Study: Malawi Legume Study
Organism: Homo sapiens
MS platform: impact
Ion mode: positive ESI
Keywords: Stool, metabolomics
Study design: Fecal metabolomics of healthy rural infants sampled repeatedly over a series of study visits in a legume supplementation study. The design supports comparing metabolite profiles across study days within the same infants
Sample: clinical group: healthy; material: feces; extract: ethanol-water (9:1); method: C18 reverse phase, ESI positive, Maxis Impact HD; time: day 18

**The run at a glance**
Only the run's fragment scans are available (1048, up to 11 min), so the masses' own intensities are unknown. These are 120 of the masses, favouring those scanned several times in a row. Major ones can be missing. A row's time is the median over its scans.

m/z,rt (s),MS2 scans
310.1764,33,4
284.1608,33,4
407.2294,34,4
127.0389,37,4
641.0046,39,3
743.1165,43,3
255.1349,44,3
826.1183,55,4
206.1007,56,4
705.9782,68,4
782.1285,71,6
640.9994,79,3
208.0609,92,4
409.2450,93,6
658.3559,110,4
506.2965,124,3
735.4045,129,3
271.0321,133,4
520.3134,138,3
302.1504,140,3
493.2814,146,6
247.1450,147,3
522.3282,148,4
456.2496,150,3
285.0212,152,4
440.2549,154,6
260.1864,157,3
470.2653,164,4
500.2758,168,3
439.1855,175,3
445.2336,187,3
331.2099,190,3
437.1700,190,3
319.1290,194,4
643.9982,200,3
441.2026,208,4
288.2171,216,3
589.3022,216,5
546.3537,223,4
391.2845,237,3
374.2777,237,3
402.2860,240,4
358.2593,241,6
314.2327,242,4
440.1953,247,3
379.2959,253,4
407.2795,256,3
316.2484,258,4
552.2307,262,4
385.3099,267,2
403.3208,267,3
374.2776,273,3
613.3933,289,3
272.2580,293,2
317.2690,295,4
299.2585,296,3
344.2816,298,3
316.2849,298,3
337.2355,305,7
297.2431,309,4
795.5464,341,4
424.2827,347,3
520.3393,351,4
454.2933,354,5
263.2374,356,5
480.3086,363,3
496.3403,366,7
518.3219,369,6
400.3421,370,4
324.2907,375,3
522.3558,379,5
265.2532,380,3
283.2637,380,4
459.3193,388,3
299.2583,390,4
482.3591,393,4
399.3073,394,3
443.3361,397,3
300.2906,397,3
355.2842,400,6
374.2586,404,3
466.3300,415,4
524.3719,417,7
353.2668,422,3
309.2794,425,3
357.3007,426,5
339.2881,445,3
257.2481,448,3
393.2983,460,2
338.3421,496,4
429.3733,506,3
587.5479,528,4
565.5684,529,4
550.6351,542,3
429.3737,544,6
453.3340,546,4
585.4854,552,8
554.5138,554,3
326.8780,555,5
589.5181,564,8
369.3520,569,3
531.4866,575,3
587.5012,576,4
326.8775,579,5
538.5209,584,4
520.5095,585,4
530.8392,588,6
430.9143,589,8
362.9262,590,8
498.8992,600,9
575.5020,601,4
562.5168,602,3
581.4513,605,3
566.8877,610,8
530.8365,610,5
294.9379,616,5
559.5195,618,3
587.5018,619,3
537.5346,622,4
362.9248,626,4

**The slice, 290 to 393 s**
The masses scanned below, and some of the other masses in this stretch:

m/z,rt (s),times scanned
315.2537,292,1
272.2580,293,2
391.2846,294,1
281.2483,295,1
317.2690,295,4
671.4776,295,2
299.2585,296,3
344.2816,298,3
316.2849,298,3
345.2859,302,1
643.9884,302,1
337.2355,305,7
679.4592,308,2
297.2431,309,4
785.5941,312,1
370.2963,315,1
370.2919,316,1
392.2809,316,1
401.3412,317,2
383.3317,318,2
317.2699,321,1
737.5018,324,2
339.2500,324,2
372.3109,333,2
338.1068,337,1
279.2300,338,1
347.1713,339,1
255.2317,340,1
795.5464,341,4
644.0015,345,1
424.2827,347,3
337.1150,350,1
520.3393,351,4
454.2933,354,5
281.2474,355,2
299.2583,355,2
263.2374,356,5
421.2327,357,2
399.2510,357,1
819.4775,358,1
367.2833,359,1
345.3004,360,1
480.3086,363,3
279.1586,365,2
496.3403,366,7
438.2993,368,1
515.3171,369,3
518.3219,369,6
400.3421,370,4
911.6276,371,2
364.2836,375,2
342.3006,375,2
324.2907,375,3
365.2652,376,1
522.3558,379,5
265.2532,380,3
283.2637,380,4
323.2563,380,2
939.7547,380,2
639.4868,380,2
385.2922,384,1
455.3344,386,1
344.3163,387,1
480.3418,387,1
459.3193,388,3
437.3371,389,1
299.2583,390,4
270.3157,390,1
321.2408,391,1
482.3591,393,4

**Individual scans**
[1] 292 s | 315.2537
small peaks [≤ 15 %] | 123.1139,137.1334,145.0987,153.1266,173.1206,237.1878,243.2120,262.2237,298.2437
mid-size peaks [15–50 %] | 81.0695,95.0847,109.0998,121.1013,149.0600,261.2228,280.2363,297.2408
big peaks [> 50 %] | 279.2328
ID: Ion formula C18H35O4+; adduct and structure open. Estimated probability 1.00.
Annotated peaks: 297.2408 C18H33O3+ (H2O lost); 279.2328 C18H31O2+ (2 H2O lost); 261.2228 C18H29O+ (3 H2O lost); 243.2120 C18H27+; 153.1266 C10H17O+ (C8H18O3 lost); 137.1334 C10H17+ (C8H18O4 lost); 121.1013 C9H13+; 95.0847 C7H11+; 81.0695 C6H9+

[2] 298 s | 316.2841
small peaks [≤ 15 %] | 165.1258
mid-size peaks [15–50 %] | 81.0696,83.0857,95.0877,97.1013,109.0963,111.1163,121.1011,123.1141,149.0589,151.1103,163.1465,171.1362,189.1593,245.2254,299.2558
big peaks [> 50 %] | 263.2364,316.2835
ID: Likely formula C18H34O3 ([M+NH4]+, ion C18H38NO3+). Estimated probability 0.99.
Annotated peaks: 316.2835 C18H38NO3+ (precursor); 299.2558 C18H35O3+ (NH3 lost); 263.2364 C18H31O+ (2 H2O + NH3 lost); 245.2254 C18H29+; 121.1011 C9H13+; 111.1163 C8H15+; 97.1013 C7H13+; 83.0857 C6H11+; 81.0696 C6H9+
Candidates for C18H34O3 [M+NH4]+, with the chance of each: FA 18:1+1O, CCCCCCCCC1OC1CCCCCCCC(=O)O (15%); other (85%)

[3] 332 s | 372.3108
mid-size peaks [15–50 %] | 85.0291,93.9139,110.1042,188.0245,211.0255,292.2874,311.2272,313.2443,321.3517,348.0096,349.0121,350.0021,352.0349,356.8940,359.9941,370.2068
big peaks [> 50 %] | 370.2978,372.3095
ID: Ion formula probably C21H42NO4+.

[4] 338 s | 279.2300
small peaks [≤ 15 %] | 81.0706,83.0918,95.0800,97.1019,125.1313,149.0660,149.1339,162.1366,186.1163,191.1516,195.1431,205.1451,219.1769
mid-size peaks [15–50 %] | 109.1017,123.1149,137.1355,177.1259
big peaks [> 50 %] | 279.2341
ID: Ion formula C18H31O2+; adduct and structure open. This scan alone may not settle the call.

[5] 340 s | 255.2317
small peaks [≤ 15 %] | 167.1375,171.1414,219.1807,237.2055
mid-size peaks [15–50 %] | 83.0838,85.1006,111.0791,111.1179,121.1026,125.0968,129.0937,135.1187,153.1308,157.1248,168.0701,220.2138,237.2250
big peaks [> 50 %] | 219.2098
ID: Ion formula C16H31O2+; adduct and structure open.

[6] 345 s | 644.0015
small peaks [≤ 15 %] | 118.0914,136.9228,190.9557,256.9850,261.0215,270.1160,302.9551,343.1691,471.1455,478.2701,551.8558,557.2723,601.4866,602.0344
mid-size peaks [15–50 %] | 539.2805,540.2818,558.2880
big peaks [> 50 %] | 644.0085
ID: No annotation.

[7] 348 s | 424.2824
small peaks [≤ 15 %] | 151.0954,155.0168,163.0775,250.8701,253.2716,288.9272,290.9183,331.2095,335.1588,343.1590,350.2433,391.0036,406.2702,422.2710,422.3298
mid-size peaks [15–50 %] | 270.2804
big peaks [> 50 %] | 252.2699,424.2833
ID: Ion formula probably C20H43NO6P+. Estimated probability 0.57.
Annotated peaks: 424.2833 C20H43NO6P+ (precursor); 406.2702 C20H41NO5P+ (H2O lost); 350.2433 C17H37NO4P+ (C3H6O2 lost); 270.2804 C17H36NO+ (C3H7O5P lost); 252.2699 C17H34N+ (C3H9O6P lost)

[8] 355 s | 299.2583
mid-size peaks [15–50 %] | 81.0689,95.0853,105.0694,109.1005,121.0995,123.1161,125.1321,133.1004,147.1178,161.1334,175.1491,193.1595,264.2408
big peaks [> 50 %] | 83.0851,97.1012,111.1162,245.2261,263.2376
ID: Ion formula C18H35O3+; adduct and structure open. Estimated probability 1.00.
Annotated peaks: 263.2376 C18H31O+ (2 H2O lost); 245.2261 C18H29+ (3 H2O lost); 161.1334 C12H17+; 147.1178 C11H15+; 133.1004 C10H13+; 125.1321 C9H17+ (C9H18O3 lost); 123.1161 C9H15+ (C9H20O3 lost); 111.1162 C8H15+ (C10H20O3 lost); 109.1005 C8H13+ (C10H22O3 lost); 105.0694 C8H9+; 97.1012 C7H13+; 95.0853 C7H11+; 83.0851 C6H11+; 81.0689 C6H9+

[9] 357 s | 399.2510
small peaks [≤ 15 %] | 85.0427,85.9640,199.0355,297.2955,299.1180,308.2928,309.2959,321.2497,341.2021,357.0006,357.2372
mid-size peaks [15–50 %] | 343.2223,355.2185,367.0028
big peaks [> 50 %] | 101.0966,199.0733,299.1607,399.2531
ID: Tentatively Tri(butoxyethyl)phosphate, CCCCOCCOP(=O)(OCCOCCCC)OCCOCCCC or a related isomer (C18H39O7P, [M+H]+). Estimated probability 0.65. Class: Organic phosphoric acids and derivatives.
Annotated peaks: 399.2531 C18H40O7P+ (precursor); 343.2223 C15H36O6P+ (C3H4O lost); 299.1607 C12H28O6P+ (C6H12O lost); 199.0733 C6H16O5P+; 199.0355 C5H12O6P+; 101.0966 C6H13O+
Candidates for C18H39O7P [M+H]+, with the chance of each: Tri(butoxyethyl)phosphate, CCCCOCCOP(=O)(OCCOCCCC)OCCOCCCC (57%); tris[1-(2-methylpropoxy)ethyl] phosphate, CC(C)COC(C)OP(=O)(OC(C)OCC(C)C)OC(C)OCC(C)C (12%); other (31%)

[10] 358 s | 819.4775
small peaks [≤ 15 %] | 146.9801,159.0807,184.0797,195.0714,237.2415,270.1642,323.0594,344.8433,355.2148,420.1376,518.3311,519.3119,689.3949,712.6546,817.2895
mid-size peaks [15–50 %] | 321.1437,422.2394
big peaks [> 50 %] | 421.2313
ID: Comes out with scan 9, and the two masses fit one molecule, C18H39O7P, as [M+H]+ there and [2M+Na]+ here. The ion is then C36H78NaO14P2+.
Annotated peaks: 159.0807 C11H11O+

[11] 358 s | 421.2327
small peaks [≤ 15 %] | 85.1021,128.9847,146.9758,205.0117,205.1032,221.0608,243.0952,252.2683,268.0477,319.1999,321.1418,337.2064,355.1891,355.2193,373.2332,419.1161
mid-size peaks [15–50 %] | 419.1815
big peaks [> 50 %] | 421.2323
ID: Elutes with scan 9, and the two masses fit one molecule, C18H39O7P, as [M+H]+ there and [M+Na]+ here. The ion is then C18H39NaO7P+.

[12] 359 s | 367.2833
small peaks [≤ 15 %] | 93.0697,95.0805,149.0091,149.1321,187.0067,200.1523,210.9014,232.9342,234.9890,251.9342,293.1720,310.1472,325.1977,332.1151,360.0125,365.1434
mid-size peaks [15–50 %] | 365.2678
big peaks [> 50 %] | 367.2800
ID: Ion formula C20H40NaO4+; adduct and structure open. This ion alone may not settle the call.

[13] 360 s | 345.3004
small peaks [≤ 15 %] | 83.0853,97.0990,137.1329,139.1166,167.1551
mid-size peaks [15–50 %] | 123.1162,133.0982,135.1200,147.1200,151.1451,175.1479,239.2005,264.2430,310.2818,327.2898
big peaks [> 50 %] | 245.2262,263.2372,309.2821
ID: Ion formula C20H41O4+; adduct and structure open.

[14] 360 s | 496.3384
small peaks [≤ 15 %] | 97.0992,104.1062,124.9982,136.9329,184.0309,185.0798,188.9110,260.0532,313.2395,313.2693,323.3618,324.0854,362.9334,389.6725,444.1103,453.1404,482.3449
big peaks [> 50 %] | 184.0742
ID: Lipid: LPC 16:0 (C24H50NO7P, [M+H]+).
Annotated peaks: 313.2395 C18H33O4+; 184.0742 C5H15NO4P+; 104.1062 C5H14NO+

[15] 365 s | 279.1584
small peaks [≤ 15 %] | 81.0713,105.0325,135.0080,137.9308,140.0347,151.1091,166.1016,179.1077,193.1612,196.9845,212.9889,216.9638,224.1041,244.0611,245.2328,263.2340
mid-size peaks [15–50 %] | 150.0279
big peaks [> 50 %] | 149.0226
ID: Likely formula C16H22O4 ([M+H]+, ion C16H23O4+). Estimated probability 0.88.
Annotated peaks: 179.1077 C11H15O2+ (C5H8O2 lost); 149.0226 C8H5O3+ (C8H18O lost); 105.0325 C7H5O+ (C9H18O3 lost)
Candidates for C16H22O4 [M+H]+, with the chance of each: Dibutyl phthalate, CCCCOC(=O)c1ccccc1C(=O)OCCCC (10%); Diisobutyl phthalate, CC(C)COC(=O)c1ccccc1C(=O)OCC(C)C (3%); other (87%)

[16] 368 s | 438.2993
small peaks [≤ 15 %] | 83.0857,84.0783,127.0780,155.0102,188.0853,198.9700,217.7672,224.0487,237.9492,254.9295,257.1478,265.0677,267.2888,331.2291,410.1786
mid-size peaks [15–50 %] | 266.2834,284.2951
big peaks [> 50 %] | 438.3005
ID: Ion formula C21H45NO6P+; adduct and structure open. This scan alone may not settle the call.

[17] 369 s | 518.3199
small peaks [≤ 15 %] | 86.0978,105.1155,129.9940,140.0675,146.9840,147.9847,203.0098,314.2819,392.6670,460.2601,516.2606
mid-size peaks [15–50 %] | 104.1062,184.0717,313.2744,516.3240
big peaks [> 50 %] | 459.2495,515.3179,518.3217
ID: Elutes with scan 14, and together they fit one molecule, C24H50NO7P, as [M+H]+ there and [M+Na]+ here. Tentatively the lipid LPC 16:0 (C24H50NO7P, [M+Na]+). Estimated probability 0.61.
Annotated peaks: 518.3217 C24H50NNaO7P+ (precursor); 459.2495 C21H41NaO7P+ (C3H9N lost); 313.2744 C19H37O3+; 146.9840 C4H4O4P+; 140.0675 C5H11NNaO2+; 104.1062 C5H14NO+

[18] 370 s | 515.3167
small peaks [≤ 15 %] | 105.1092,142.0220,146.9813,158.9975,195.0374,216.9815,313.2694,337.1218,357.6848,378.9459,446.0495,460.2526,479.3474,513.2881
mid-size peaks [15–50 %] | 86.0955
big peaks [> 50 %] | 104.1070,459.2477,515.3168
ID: Small ions: 104.1070 C5H14NO+, 86.0955 C5H12N+. Often a marker: 104.1070 (choline), 86.0955 (leucine or isoleucine immonium); isomers are possible.

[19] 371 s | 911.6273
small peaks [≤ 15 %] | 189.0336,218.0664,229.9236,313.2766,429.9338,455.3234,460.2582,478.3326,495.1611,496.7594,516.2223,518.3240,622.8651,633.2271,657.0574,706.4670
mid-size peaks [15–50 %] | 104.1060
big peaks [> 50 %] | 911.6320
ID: Ion formula C45H92NaO16+; adduct and structure open. This ion alone may not settle the call.

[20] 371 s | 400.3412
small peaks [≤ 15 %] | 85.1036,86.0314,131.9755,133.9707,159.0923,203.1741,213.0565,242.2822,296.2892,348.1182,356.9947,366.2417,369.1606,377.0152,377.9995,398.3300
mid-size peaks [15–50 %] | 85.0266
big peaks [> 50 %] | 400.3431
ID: Ion formula probably C23H46NO4+.

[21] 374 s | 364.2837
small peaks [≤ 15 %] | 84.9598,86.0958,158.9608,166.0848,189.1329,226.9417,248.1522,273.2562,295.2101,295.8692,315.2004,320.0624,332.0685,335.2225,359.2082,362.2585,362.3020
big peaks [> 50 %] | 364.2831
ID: Ion formula C20H39NNaO3+; adduct and structure open. This ion alone may not settle the call.

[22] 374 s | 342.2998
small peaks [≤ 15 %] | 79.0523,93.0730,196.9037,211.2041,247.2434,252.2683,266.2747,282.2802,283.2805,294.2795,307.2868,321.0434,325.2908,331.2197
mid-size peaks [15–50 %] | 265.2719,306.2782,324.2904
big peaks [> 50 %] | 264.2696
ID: Tentative: Cer 18:1;O2/2:0 (C20H39NO3, [M+H]+).
Annotated peaks: 324.2904 C20H38NO2+ (H2O lost); 306.2782 C20H36NO+ (2 H2O lost); 294.2795 C19H36NO+ (CH4O2 lost); 282.2802 C18H36NO+ (C2H4O2 lost); 264.2696 C18H34N+ (C2H6O3 lost); 252.2683 C17H34N+ (C3H6O3 lost); 247.2434 C18H31+; 211.2041 C14H27O+ (C6H13NO2 lost)

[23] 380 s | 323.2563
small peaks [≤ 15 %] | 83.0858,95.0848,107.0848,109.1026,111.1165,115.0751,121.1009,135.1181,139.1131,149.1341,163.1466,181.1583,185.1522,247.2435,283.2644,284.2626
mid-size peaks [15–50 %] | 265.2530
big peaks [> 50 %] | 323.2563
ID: Ion formula probably C18H36NaO3+. Estimated probability 0.85.
Annotated peaks: 323.2563 C18H36NaO3+ (precursor); 283.2644 C18H35O2+ (HNaO lost); 265.2530 C18H33O+; 247.2435 C18H31+; 185.1522 C11H21O2+ (C7H15NaO lost); 181.1583 C12H21O+; 139.1131 C9H15O+; 135.1181 C10H15+; 121.1009 C9H13+; 115.0751 C6H11O2+; 111.1165 C8H15+; 107.0848 C8H11+; 95.0848 C7H11+; 83.0858 C6H11+

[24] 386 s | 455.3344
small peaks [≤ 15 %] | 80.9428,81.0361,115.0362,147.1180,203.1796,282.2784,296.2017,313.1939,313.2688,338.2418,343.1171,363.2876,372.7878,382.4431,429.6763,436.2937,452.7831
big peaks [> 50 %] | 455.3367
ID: Ion formula probably C24H48NaO6+. This scan alone may not settle the call.

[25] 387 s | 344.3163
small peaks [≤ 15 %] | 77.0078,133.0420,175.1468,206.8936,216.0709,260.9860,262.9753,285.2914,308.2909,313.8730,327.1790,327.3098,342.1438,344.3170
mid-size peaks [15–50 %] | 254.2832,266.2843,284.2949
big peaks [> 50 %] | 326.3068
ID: Tentatively the lipid Cer 20:0;O2 (C20H41NO3, [M+H]+). This scan alone may not settle the call. Estimated probability 0.54.
Annotated peaks: 344.3170 C20H42NO3+ (precursor); 326.3068 C20H40NO2+ (H2O lost); 284.2949 C18H38NO+ (C2H4O2 lost); 266.2843 C18H36N+ (C2H6O3 lost); 254.2832 C17H36N+ (C3H6O3 lost)

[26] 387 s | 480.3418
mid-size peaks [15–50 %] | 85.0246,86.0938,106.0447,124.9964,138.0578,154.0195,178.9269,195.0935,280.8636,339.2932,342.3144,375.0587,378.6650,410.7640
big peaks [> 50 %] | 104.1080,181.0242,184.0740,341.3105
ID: Small ions: 104.1080 C5H14NO+. Often a marker: 104.1080 (choline); isomers are possible.

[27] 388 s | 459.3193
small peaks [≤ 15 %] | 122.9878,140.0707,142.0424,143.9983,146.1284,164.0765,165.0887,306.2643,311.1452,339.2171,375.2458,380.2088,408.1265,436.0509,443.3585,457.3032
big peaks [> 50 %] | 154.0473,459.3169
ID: Small ions: 146.1284 C6H16N3O+.

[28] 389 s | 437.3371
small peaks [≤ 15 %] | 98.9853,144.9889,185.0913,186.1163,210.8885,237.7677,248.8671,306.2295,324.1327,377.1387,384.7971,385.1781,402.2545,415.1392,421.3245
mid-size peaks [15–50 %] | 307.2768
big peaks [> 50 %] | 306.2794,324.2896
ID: Ion formula probably C25H45N2O4+. Estimated probability 0.65.
Annotated peaks: 324.2896 C20H38NO2+ (C5H7NO2 lost); 307.2768 C19H35N2O+ (C6H10O3 lost); 306.2794 C20H36NO+ (C5H9NO3 lost); 185.0913 C8H13N2O3+

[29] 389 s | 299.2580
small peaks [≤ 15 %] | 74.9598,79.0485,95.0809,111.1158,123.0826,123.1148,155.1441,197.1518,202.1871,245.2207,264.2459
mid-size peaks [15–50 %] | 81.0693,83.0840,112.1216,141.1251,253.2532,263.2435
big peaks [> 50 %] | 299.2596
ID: Ion formula C18H35O3+; adduct and structure open.

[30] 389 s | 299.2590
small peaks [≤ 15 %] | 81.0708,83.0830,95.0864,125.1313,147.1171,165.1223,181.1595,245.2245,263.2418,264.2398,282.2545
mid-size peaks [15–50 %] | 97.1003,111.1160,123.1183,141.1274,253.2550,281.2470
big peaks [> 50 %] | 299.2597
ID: Likely formula C18H34O3 ([M+H]+, ion C18H35O3+). Estimated probability 0.84.
Annotated peaks: 299.2597 C18H35O3+ (precursor); 281.2470 C18H33O2+ (H2O lost); 181.1595 C12H21O+ (C6H14O2 lost); 147.1171 C11H15+; 141.1274 C9H17O+ (C9H18O2 lost); 125.1313 C9H17+ (C9H18O3 lost); 111.1160 C8H15+ (C10H20O3 lost); 97.1003 C7H13+; 95.0864 C7H11+; 81.0708 C6H9+
Candidates for C18H34O3 [M+H]+, with the chance of each: 10-Oxooctadecanoic acid, CCCCCCCCC(=O)CCCCCCCCC(=O)O (25%); FA 18:1+1O, CCCCCCCCC1OC1CCCCCCCC(=O)O (5%); other (70%)

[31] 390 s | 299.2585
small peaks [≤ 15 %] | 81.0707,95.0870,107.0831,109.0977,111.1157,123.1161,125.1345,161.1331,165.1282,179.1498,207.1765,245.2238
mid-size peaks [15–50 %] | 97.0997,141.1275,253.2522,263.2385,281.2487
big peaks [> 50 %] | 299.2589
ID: Likely formula C18H34O3 ([M+H]+, ion C18H35O3+). Estimated probability 0.86.
Annotated peaks: 299.2589 C18H35O3+ (precursor); 281.2487 C18H33O2+ (H2O lost); 263.2385 C18H31O+ (2 H2O lost); 253.2522 C17H33O+ (CH2O2 lost); 161.1331 C12H17+; 141.1275 C9H17O+ (C9H18O2 lost); 123.1161 C9H15+ (C9H20O3 lost); 111.1157 C8H15+ (C10H20O3 lost); 81.0707 C6H9+
Candidates for C18H34O3 [M+H]+, with the chance of each: 10-Oxooctadecanoic acid, CCCCCCCCC(=O)CCCCCCCCC(=O)O (26%); FA 18:1+1O, CCCCCCCCC1OC1CCCCCCCC(=O)O (5%); other (69%)

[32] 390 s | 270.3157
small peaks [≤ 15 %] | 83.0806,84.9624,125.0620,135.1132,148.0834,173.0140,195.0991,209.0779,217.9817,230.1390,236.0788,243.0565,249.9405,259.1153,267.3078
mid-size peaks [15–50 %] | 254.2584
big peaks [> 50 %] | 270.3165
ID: Ion formula probably C18H40N+.

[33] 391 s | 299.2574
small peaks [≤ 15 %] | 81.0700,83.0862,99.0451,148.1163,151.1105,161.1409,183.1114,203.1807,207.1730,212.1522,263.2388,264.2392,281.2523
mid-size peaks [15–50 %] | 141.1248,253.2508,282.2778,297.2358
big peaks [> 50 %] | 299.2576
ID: Ion formula probably C18H35O3+.

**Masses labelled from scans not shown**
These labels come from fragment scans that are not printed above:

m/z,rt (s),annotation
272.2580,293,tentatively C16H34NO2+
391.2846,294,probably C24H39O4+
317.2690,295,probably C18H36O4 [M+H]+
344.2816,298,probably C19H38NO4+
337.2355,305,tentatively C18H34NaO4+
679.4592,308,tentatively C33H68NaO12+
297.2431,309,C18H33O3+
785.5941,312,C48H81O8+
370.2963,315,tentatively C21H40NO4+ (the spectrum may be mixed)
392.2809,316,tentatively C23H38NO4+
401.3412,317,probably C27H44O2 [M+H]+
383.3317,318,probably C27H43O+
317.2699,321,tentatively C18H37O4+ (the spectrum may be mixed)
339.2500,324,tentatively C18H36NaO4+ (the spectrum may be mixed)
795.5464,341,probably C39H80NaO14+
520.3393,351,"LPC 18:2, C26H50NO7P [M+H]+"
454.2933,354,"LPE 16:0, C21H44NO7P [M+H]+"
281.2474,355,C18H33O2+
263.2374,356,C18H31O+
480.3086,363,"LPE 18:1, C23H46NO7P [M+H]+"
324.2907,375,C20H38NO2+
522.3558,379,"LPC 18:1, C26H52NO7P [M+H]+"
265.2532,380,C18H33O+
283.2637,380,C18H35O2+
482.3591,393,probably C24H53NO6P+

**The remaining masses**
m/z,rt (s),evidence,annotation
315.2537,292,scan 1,C18H35O4+
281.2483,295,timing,probably [M+H-H2O]+ of the molecule that gives 316.2849 (C18H34O3)
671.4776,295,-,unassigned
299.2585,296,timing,probably [M+H]+ of the molecule that gives 316.2849 (C18H34O3)
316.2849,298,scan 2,probably C18H34O3 [M+NH4]+
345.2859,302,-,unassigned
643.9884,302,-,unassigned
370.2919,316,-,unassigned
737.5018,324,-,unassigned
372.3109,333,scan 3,tentatively C21H42NO4+
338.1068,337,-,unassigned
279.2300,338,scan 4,probably C18H31O2+
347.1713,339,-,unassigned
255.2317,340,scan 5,probably C16H31O2+
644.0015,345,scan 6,unassigned
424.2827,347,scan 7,tentatively C20H43NO6P+
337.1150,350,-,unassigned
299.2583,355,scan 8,C18H35O3+
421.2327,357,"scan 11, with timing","probably [M+Na]+ of the molecule that gives 399.2510 (tentatively Tri(butoxyethyl)phosphate or an isomer), usually a lab contaminant"
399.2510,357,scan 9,"tentatively Tri(butoxyethyl)phosphate or an isomer, C18H39O7P [M+H]+, usually a lab contaminant"
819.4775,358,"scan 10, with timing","probably [2M+Na]+ of the molecule that gives 399.2510 (tentatively Tri(butoxyethyl)phosphate or an isomer), usually a lab contaminant"
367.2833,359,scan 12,probably C20H40NaO4+
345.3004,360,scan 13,probably C20H41O4+
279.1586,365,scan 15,probably C16H22O4 [M+H]+
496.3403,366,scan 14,"LPC 16:0, C24H50NO7P [M+H]+"
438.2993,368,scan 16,probably C21H45NO6P+
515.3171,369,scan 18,unassigned
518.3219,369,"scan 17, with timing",probably [M+Na]+ of the molecule that gives 496.3403 (LPC 16:0)
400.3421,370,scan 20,tentatively C23H46NO4+
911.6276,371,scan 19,probably C45H92NaO16+
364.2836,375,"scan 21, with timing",probably [M+Na]+ of the molecule that gives 342.3006 (tentatively Cer 18:1;O2/2:0 or an isomer)
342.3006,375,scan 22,"tentatively Cer 18:1;O2/2:0 or an isomer, C20H39NO3 [M+H]+"
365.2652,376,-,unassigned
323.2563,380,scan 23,tentatively C18H36NaO3+
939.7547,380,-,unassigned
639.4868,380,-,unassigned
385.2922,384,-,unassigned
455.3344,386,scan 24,tentatively C24H48NaO6+
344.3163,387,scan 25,"tentatively Cer 20:0;O2, C20H41NO3 [M+H]+"
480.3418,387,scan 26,unassigned
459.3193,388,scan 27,unassigned
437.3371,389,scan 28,tentatively C25H45N2O4+
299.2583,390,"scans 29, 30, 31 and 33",probably C18H34O3 [M+H]+
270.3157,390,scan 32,tentatively C18H40N+
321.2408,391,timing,probably [M+Na]+ of the molecule that gives 299.2583 (C18H34O3)

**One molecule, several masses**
- At 298 s, 3 masses probably come from one molecule, C18H34O3: 316.2849 [M+NH4]+, 299.2585 [M+H]+ and 281.2483 [M+H-H2O]+.
- At 357 s, 3 masses probably come from one molecule, tentatively Tri(butoxyethyl)phosphate or an isomer (C18H39O7P), usually a lab contaminant: 399.2510 [M+H]+, 421.2327 [M+Na]+ and 819.4775 [2M+Na]+.
- At 366 s, 2 masses probably come from one molecule, LPC 16:0 (C24H50NO7P): 496.3403 [M+H]+ and 518.3219 [M+Na]+.
- At 375 s, 2 masses probably come from one molecule, tentatively Cer 18:1;O2/2:0 or an isomer (C20H39NO3): 342.3006 [M+H]+ and 364.2836 [M+Na]+.
- At 390 s, 2 masses probably come from one molecule, C18H34O3: 299.2583 [M+H]+ and 321.2408 [M+Na]+.